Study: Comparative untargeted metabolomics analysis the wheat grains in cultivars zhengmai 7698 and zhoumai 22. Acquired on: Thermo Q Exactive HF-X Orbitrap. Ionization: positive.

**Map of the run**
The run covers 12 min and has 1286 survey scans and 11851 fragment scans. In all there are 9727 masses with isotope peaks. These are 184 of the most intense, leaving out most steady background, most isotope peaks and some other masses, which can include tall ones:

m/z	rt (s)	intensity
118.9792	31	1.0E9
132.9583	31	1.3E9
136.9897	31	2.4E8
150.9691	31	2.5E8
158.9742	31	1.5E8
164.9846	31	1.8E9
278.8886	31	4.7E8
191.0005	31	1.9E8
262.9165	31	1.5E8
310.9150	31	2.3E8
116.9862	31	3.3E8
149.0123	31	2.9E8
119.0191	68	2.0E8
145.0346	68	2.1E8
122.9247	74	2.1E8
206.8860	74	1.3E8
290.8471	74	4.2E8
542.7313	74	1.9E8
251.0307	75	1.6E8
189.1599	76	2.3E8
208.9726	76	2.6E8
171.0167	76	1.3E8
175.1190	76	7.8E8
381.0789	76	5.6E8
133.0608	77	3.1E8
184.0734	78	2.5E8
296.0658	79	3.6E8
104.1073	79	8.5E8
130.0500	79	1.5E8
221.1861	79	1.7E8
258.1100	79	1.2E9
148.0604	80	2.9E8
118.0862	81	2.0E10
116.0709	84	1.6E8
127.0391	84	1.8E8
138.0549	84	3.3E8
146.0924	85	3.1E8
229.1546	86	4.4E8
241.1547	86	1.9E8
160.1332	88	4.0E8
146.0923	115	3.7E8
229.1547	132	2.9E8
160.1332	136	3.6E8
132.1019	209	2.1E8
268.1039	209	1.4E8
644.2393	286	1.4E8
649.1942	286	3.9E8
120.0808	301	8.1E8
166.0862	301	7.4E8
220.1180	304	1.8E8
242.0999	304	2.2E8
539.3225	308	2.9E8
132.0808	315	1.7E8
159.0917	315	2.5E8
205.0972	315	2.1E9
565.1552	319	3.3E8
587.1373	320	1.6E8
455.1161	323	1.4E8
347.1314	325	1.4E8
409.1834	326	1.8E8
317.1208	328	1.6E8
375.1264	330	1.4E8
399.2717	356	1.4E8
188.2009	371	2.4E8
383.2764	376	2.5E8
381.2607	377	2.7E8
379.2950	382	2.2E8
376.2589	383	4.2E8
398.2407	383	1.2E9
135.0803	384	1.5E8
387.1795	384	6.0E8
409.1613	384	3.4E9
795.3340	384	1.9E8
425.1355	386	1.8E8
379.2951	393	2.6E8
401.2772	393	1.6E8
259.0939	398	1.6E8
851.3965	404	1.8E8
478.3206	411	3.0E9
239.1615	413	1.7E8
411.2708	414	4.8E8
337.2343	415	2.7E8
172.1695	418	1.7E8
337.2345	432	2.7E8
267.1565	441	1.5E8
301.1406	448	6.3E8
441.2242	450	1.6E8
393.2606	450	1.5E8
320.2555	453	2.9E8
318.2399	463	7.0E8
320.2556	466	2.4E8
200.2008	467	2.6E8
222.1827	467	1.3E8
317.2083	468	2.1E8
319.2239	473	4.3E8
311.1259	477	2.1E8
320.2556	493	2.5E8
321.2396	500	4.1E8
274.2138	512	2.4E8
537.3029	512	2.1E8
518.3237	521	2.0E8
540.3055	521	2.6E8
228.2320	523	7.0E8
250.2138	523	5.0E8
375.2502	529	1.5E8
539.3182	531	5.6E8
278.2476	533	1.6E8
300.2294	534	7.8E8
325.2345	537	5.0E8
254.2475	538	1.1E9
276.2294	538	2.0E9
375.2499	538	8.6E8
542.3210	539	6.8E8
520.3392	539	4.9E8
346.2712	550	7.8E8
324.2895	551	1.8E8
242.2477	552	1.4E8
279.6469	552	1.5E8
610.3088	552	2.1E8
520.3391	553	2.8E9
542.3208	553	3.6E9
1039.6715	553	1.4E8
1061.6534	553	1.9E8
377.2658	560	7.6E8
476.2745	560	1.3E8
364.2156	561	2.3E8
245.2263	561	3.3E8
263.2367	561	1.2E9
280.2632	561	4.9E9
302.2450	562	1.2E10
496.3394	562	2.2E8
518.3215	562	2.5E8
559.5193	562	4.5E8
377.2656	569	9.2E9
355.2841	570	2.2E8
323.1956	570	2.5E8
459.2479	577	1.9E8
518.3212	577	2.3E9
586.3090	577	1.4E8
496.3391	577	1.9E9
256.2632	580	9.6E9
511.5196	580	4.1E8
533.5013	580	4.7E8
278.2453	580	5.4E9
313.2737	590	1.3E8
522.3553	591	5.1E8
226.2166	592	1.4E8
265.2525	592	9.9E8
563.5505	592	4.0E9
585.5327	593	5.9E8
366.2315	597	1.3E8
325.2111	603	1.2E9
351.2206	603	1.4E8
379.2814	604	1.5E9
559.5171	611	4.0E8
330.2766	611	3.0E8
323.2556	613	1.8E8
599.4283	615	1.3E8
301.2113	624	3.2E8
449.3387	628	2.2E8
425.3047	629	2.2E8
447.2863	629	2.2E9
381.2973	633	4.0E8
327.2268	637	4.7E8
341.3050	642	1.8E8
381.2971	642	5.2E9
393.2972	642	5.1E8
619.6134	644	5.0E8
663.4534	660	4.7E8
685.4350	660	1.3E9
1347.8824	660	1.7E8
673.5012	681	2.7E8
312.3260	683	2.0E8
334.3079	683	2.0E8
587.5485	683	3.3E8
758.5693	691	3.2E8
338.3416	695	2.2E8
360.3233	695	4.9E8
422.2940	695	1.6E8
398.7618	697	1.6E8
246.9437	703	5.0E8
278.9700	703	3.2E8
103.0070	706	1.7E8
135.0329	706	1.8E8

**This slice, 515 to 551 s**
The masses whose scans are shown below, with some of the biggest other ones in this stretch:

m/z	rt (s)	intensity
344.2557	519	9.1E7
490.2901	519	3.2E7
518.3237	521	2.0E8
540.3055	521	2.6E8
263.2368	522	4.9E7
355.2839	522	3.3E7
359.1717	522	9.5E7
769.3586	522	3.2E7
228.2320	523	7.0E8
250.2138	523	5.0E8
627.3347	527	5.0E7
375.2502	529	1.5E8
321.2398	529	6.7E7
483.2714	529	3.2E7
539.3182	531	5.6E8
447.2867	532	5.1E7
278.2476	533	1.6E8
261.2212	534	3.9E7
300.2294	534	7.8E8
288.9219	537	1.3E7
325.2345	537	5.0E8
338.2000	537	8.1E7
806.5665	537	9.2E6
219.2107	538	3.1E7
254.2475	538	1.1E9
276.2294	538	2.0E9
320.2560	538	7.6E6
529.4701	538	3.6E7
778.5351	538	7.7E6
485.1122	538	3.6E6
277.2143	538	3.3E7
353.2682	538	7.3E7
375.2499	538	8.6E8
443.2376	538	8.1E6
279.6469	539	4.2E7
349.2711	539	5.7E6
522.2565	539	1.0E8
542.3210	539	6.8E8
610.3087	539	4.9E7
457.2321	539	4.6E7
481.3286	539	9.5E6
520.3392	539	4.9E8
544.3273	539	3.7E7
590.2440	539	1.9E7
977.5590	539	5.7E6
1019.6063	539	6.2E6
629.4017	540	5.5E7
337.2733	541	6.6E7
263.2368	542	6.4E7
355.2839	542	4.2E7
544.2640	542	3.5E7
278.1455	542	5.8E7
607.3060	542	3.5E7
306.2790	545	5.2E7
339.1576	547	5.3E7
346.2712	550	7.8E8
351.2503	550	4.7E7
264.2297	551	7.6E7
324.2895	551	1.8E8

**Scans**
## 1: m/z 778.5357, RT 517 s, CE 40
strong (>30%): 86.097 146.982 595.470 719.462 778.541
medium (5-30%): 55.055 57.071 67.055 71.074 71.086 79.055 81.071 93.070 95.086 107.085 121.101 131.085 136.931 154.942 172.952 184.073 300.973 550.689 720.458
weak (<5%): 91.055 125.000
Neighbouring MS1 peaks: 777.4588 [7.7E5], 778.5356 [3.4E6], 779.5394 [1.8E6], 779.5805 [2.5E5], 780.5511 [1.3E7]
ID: Ion C42H78NNaO8P+, likely [M+Na]+ of C42H78NO8P; structure open. Estimated probability 0.93. Class: Glycerophospholipids.
Peak assignments: 55.055: C4H7+ | 57.071: C4H9+ | 67.055: C5H7+ | 71.086: C5H11+ | 79.055: C6H7+ | 81.071: C6H9+ | 86.097: C5H12N+ | 91.055: C7H7+ | 93.070: C7H9+ | 95.086: C7H11+ | 107.085: C8H11+ | 121.101: C9H13+ | 131.085: C10H11+ | 146.982: C2H5NaO4P+ | 719.462: C39H69NaO8P+ (C3H9N lost) | 720.458: C38H68NNaO8P+ (C4H10 lost) | 778.541: precursor

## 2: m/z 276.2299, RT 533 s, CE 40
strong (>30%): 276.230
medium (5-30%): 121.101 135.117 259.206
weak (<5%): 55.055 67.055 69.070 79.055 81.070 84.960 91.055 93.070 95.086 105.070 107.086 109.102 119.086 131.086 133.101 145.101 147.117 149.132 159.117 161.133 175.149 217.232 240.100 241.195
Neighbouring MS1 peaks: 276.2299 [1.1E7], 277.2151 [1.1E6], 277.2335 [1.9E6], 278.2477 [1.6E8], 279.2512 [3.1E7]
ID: A weak lead: FA 16:1 amide, C16H31NO, [M+Na]+. Another ion of the same compound would help confirm this. Estimated probability 0.70.
Peak assignments: 55.055: C4H7+ | 67.055: C5H7+ | 69.070: C5H9+ | 79.055: C6H7+ | 81.070: C6H9+ | 91.055: C7H7+ | 93.070: C7H9+ | 95.086: C7H11+ | 105.070: C8H9+ | 107.086: C8H11+ | 109.102: C8H13+ | 119.086: C9H11+ | 121.101: C9H13+ | 133.101: C10H13+ | 135.117: C10H15+ | 147.117: C11H15+ | 149.132: C11H17+ | 175.149: C13H19+ | 276.230: precursor

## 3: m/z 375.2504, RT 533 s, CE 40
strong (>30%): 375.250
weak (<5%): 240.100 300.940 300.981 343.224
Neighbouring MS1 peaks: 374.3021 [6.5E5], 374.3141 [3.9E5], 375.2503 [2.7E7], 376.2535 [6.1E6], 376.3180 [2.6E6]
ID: Best ion formula, uncertain: C21H36NaO4+. May be an in-source fragment.

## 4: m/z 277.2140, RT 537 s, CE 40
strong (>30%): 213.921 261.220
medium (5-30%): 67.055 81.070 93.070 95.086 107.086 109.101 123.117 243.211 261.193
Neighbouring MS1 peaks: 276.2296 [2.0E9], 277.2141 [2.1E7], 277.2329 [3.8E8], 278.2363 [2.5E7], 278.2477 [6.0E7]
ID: By mass alone: 123.117 C9H15+, 109.101 C8H13+, 95.086 C7H11+, 81.070 C6H9+, 67.055 C5H7+. The spectrum may be mixed.

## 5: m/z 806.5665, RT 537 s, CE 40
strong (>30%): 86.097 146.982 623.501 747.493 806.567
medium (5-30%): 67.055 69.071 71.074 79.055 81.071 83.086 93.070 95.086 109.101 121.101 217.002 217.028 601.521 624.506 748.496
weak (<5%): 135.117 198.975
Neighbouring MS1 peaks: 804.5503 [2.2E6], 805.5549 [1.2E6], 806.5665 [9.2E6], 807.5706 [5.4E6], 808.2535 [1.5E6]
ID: Ion C44H82NNaO8P+, likely [M+Na]+ of C44H82NO8P; structure open. Estimated probability 0.83. Class: Glycerophospholipids.
Peak assignments: 67.055: C5H7+ | 69.071: C5H9+ | 79.055: C6H7+ | 81.071: C6H9+ | 83.086: C6H11+ | 86.097: C5H12N+ | 93.070: C7H9+ | 95.086: C7H11+ | 109.101: C8H13+ | 121.101: C9H13+ | 135.117: C10H15+ | 146.982: C2H5NaO4P+ | 747.493: C41H73NaO8P+ (C3H9N lost) | 806.567: precursor

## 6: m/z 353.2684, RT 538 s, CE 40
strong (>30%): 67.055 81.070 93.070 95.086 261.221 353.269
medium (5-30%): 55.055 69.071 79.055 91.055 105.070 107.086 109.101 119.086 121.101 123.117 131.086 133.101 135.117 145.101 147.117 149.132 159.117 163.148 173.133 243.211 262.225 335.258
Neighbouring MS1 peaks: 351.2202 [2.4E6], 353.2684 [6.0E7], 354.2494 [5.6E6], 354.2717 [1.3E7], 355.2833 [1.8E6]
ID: A weak lead: MG 18:3, C21H36O4, [M+H]+. Estimated probability 0.57.
Peak assignments: 55.055: C4H7+ | 67.055: C5H7+ | 69.071: C5H9+ | 79.055: C6H7+ | 81.070: C6H9+ | 91.055: C7H7+ | 93.070: C7H9+ | 95.086: C7H11+ | 105.070: C8H9+ | 107.086: C8H11+ | 109.101: C8H13+ | 119.086: C9H11+ | 121.101: C9H13+ | 123.117: C9H15+ | 131.086: C10H11+ | 133.101: C10H13+ | 135.117: C10H15+ | 145.101: C11H13+ | 147.117: C11H15+ | 149.132: C11H17+ | 159.117: C12H15+ | 163.148: C12H19+ | 173.133: C13H17+ | 243.211: C18H27+ | 261.221: C18H29O+ (C3H8O3 lost) | 335.258: C21H35O3+ (H2O lost) | 353.269: precursor

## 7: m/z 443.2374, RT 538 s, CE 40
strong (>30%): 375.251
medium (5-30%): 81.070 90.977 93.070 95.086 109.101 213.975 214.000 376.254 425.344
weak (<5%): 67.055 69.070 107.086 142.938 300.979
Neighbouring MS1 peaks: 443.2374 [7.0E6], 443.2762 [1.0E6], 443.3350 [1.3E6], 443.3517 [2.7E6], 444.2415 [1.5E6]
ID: By mass alone: 109.101 C8H13+, 95.086 C7H11+, 93.070 C7H9+, 81.070 C6H9+.

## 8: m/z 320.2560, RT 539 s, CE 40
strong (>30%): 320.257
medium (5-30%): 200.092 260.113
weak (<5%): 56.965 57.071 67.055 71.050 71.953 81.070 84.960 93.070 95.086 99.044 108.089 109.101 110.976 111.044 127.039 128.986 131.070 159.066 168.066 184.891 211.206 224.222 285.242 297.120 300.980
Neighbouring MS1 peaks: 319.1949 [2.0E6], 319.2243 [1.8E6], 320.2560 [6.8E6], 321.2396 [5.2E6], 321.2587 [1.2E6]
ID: By mass alone: 111.044 C6H7O2+, 109.101 C8H13+, 99.044 C5H7O2+, 95.086 C7H11+, 93.070 C7H9+, 71.050 C4H7O+, 67.055 C5H7+, 57.071 C4H9+.

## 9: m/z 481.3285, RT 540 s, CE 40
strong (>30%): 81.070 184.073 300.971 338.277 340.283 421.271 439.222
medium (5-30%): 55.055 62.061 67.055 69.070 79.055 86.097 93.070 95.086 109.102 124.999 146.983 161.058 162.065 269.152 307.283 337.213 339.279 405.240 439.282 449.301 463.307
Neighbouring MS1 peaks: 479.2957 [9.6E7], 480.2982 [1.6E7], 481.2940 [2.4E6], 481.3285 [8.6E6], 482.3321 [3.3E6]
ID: Precursor loses C3H6 to 439.282. By mass alone: 109.102 C8H13+, 95.086 C7H11+, 93.070 C7H9+, 86.097 C5H12N+, 81.070 C6H9+, 69.070 C5H9+, 67.055 C5H7+, 62.061 C2H8NO+.

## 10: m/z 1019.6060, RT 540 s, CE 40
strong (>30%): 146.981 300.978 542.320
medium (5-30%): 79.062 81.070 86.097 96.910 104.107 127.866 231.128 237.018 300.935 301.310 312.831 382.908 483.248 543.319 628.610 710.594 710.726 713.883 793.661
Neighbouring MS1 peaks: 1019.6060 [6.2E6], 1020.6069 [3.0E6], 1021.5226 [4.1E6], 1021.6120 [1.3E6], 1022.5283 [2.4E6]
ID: By mass alone: 104.107 C5H14NO+, 86.097 C5H12N+, 81.070 C6H9+. Commonly read as 104.107 (choline), 86.097 (leucine or isoleucine immonium), though other structures fit.

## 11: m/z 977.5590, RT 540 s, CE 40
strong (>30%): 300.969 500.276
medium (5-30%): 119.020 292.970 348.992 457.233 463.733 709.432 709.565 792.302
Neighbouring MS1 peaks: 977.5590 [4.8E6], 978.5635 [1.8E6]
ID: Probably LPE 18:2, C23H44NO7P, as [2M+Na]+. Another ion of the same compound would help confirm this. Estimated probability 0.73.
Peak assignments: 500.276: C23H44NNaO7P+

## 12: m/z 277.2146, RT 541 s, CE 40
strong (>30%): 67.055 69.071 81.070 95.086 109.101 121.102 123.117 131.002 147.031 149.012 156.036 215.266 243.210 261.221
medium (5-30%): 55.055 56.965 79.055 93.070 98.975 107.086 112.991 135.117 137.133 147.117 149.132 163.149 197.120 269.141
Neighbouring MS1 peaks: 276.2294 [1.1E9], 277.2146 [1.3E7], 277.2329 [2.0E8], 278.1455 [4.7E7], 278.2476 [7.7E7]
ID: By mass alone: 149.132 C11H17+, 147.117 C11H15+, 137.133 C10H17+, 135.117 C10H15+, 123.117 C9H15+, 121.102 C9H13+, 109.101 C8H13+, 107.086 C8H11+, 95.086 C7H11+, 93.070 C7H9+, 81.070 C6H9+, 69.071 C5H9+, 67.055 C5H7+, 55.055 C4H7+. The spectrum may be mixed.

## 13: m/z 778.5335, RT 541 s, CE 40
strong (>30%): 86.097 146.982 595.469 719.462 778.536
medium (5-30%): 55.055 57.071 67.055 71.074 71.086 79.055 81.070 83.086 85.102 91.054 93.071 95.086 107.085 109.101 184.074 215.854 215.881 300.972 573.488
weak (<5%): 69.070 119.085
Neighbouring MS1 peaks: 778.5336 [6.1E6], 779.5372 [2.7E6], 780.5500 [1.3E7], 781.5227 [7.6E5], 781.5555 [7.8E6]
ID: Ion C42H78NNaO8P+, likely [M+Na]+ of C42H78NO8P; structure open. Estimated probability 0.84. Class: Glycerophospholipids.
Peak assignments: 55.055: C4H7+ | 57.071: C4H9+ | 67.055: C5H7+ | 69.070: C5H9+ | 71.086: C5H11+ | 79.055: C6H7+ | 81.070: C6H9+ | 83.086: C6H11+ | 85.102: C6H13+ | 86.097: C5H12N+ | 91.054: C7H7+ | 93.071: C7H9+ | 95.086: C7H11+ | 107.085: C8H11+ | 109.101: C8H13+ | 119.085: C9H11+ | 146.982: C2H5NaO4P+ | 719.462: C39H69NaO8P+ (C3H9N lost) | 778.536: precursor

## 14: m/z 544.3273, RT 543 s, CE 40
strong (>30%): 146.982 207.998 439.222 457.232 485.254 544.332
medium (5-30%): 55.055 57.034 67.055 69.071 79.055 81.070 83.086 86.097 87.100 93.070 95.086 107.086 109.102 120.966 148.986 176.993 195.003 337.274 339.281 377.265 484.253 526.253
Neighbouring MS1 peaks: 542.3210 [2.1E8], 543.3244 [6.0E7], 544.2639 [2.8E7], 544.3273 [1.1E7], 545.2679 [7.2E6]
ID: Precursor loses C3H9N to 485.254. By mass alone: 109.102 C8H13+, 107.086 C8H11+, 95.086 C7H11+, 93.070 C7H9+, 86.097 C5H12N+, 83.086 C6H11+, 81.070 C6H9+, 79.055 C6H7+, 69.071 C5H9+, 67.055 C5H7+, 57.034 C3H5O+, 55.055 C4H7+. The spectrum may be mixed.

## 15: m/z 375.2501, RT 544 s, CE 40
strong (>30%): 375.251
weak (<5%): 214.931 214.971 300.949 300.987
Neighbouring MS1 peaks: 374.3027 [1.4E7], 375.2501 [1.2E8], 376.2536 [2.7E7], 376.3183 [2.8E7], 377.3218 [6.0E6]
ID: Comes out with scan 6, and the two masses fit one molecule, C21H36O4, as [M+H]+ there and [M+Na]+ here. So this ion is probably C21H36NaO4+.

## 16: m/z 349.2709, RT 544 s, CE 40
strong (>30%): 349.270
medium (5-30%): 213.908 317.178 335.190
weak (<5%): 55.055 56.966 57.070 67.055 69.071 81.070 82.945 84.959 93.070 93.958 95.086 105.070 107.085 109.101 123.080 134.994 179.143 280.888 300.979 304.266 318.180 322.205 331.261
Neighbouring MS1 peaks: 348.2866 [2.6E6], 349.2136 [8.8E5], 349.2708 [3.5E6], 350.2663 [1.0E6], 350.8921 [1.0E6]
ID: Best ion formula, uncertain: C20H38NaO3+. This spectrum alone may not be enough to confirm it.

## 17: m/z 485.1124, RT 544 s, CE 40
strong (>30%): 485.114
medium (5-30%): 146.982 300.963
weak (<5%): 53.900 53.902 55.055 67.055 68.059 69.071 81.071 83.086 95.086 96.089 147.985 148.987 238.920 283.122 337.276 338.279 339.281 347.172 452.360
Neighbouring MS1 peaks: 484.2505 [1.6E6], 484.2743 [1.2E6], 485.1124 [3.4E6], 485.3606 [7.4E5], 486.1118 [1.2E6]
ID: By mass alone: 95.086 C7H11+, 83.086 C6H11+, 81.071 C6H9+, 69.071 C5H9+, 67.055 C5H7+, 55.055 C4H7+.

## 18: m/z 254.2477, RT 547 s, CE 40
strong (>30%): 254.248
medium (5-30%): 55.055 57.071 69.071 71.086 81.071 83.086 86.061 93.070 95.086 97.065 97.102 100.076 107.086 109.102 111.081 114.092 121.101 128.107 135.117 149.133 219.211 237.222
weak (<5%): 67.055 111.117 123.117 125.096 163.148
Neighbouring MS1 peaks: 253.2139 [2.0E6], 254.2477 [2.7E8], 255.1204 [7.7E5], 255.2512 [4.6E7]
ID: This mass peaks at the same time as that of scan 2, and the two masses fit one molecule, C16H31NO, as [M+Na]+ there and [M+H]+ here. That would make the ion C16H32NO+.
Peak assignments: 55.055: C4H7+ | 57.071: C4H9+ | 67.055: C5H7+ | 69.071: C5H9+ | 71.086: C5H11+ | 81.071: C6H9+ | 83.086: C6H11+ | 86.061: C4H8NO+ | 93.070: C7H9+ | 95.086: C7H11+ | 97.065: C6H9O+ | 97.102: C7H13+ | 100.076: C5H10NO+ | 107.086: C8H11+ | 109.102: C8H13+ | 111.081: C7H11O+ | 111.117: C8H15+ | 114.092: C6H12NO+ | 121.101: C9H13+ | 123.117: C9H15+ | 125.096: C8H13O+ | 128.107: C7H14NO+ | 135.117: C10H15+ | 219.211: C16H27+ (H2O + NH3 lost) | 237.222: C16H29O+ (NH3 lost) | 254.248: precursor

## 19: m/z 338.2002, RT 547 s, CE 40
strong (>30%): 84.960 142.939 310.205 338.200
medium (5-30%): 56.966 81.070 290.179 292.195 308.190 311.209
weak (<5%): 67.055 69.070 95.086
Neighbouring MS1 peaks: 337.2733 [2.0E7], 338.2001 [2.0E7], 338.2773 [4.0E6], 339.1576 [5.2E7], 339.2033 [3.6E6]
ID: Precursor loses CO to 310.205, CH2O to 308.190, CH2O2 to 292.195. By mass alone: 95.086 C7H11+, 81.070 C6H9+, 67.055 C5H7+.

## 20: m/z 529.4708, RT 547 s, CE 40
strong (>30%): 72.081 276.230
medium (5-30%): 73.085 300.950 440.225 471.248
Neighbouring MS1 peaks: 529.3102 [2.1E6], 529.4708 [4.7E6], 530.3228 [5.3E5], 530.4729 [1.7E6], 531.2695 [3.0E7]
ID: This mass peaks at the same time as that of scan 2, and the two masses fit one molecule, C16H31NO, as [M+Na]+ there and [2M+Na]+ here. A weak lead: FA 16:1 amide, C16H31NO, [2M+Na]+. Another ion of the same compound would help confirm this. Estimated probability 0.70.
Peak assignments: 72.081: C4H10N+ | 276.230: C16H31NNaO+

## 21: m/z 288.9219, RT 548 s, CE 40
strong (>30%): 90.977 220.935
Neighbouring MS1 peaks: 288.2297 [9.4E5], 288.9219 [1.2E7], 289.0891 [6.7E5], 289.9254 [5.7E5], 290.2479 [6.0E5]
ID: Reads as inorganic or metal-containing ion. Estimated probability 0.80.

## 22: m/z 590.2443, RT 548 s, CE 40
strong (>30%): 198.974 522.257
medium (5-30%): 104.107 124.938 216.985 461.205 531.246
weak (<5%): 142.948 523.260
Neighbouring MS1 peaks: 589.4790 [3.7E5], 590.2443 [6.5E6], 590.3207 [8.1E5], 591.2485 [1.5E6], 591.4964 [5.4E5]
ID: Best ion formula, uncertain: C26H40NO14+. Estimated probability 0.51.
Peak assignments: 104.107: C5H14NO+ | 531.246: C25H39O12+ (CHNO2 lost)

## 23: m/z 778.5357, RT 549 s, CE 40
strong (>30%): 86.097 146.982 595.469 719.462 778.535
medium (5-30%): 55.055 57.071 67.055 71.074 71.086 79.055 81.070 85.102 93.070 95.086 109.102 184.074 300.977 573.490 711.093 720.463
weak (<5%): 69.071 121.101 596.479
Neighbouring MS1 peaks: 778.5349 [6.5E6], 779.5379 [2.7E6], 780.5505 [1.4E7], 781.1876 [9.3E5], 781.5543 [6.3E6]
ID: Ion C42H78NNaO8P+, likely [M+Na]+ of C42H78NO8P; structure open. Estimated probability 0.90. Class: Glycerophospholipids.
Peak assignments: 55.055: C4H7+ | 57.071: C4H9+ | 67.055: C5H7+ | 69.071: C5H9+ | 71.086: C5H11+ | 79.055: C6H7+ | 81.070: C6H9+ | 85.102: C6H13+ | 86.097: C5H12N+ | 93.070: C7H9+ | 95.086: C7H11+ | 109.102: C8H13+ | 121.101: C9H13+ | 146.982: C2H5NaO4P+ | 573.490: C37H65O4+ | 596.479: C33H68NNaO4P+ | 719.462: C39H69NaO8P+ (C3H9N lost) | 778.535: precursor

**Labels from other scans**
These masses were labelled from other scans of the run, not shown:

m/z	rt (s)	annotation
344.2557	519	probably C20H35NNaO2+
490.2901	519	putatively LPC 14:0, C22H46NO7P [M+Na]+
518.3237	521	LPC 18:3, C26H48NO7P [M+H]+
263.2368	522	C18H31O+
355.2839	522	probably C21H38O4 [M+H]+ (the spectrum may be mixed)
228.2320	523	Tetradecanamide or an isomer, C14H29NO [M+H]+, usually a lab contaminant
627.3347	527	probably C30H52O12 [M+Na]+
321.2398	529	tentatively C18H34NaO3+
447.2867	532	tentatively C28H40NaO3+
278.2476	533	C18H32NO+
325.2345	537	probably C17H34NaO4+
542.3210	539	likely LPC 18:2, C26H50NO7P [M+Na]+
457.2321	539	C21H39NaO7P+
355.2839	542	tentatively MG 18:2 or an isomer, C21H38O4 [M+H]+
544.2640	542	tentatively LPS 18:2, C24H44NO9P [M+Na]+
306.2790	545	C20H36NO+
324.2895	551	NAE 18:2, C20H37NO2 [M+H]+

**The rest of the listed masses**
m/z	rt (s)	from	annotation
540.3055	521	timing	probably [M+Na]+ of the molecule that gives 518.3237 (LPC 18:3)
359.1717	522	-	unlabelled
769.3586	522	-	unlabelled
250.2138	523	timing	probably [M+Na]+ of the molecule that gives 228.2320 (Tetradecanamide or an isomer), usually a lab contaminant
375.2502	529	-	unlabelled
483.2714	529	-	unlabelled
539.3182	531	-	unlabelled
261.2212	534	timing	probably [M+H-NH3]+ of the molecule that gives 278.2476 (C18H31NO)
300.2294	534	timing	probably [M+Na]+ of the molecule that gives 278.2476 (C18H31NO)
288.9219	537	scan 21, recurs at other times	probably an inorganic or metal-containing ion (perhaps background, or a peak's tail)
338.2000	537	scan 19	unlabelled
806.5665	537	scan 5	probably C44H82NO8P [M+Na]+
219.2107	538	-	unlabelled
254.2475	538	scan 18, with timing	probably [M+H]+ of the molecule that gives 276.2294 (tentatively FA 16:1 amide), usually a lab contaminant
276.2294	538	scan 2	tentatively FA 16:1 amide, C16H31NO [M+Na]+, usually a lab contaminant
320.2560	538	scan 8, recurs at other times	unlabelled (perhaps background, or a peak's tail)
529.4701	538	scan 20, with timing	probably [2M+Na]+ of the molecule that gives 276.2294 (tentatively FA 16:1 amide), usually a lab contaminant
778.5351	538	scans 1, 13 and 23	probably C42H78NO8P [M+Na]+
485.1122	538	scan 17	unlabelled
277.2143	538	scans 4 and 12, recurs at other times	unlabelled (perhaps background, or a peak's tail)
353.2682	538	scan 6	tentatively MG 18:3, C21H36O4 [M+H]+
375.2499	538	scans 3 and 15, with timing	probably [M+Na]+ of the molecule that gives 353.2682 (tentatively MG 18:3)
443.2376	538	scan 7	unlabelled
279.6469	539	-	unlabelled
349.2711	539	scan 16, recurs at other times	tentatively C20H38NaO3+ (perhaps background, or a peak's tail)
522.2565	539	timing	probably [M+2Na-H]+ of the molecule that gives 977.5590 (likely LPE 18:2)
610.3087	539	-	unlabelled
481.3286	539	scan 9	unlabelled
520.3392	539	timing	probably [M+H]+ of the molecule that gives 542.3210 (likely LPC 18:2)
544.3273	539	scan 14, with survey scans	probably an isotope peak of 542.3210
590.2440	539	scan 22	tentatively C26H40NO14+
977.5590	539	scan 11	likely LPE 18:2, C23H44NO7P [2M+Na]+
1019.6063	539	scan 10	unlabelled
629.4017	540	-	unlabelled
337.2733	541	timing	probably [M+H-H2O]+ of the molecule that gives 355.2839 (tentatively MG 18:2 or an isomer)
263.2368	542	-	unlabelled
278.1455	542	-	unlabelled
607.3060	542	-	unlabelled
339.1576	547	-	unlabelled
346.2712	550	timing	probably [M+Na]+ of the molecule that gives 324.2895 (NAE 18:2)
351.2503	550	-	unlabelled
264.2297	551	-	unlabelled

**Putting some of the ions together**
- At 521 s, 2 masses probably come from one molecule, LPC 18:3 (C26H48NO7P): 518.3237 [M+H]+ and 540.3055 [M+Na]+.
- At 523 s, 2 masses probably come from one molecule, Tetradecanamide or an isomer (C14H29NO), usually a lab contaminant: 228.2320 [M+H]+ and 250.2138 [M+Na]+.
- At 533 s, 3 masses probably come from one molecule, C18H31NO: 278.2476 [M+H]+, 300.2294 [M+Na]+ and 261.2212 [M+H-NH3]+.
- At 538 s, 3 masses probably come from one molecule, tentatively FA 16:1 amide (C16H31NO), usually a lab contaminant: 276.2294 [M+Na]+, 254.2475 [M+H]+ and 529.4701 [2M+Na]+.
- At 538 s, 2 masses probably come from one molecule, tentatively MG 18:3 (C21H36O4): 353.2682 [M+H]+ and 375.2499 [M+Na]+.
- At 539 s, 2 masses probably come from one molecule, likely LPC 18:2 (C26H50NO7P): 542.3210 [M+Na]+ and 520.3392 [M+H]+.
- At 539 s, 2 masses probably come from one molecule, likely LPE 18:2 (C23H44NO7P): 977.5590 [2M+Na]+ and 522.2565 [M+2Na-H]+.
- At 542 s, 2 masses probably come from one molecule, tentatively MG 18:2 or an isomer (C21H38O4): 355.2839 [M+H]+ and 337.2733 [M+H-H2O]+.
- At 551 s, 2 masses probably come from one molecule, NAE 18:2 (C20H37NO2): 324.2895 [M+H]+ and 346.2712 [M+Na]+.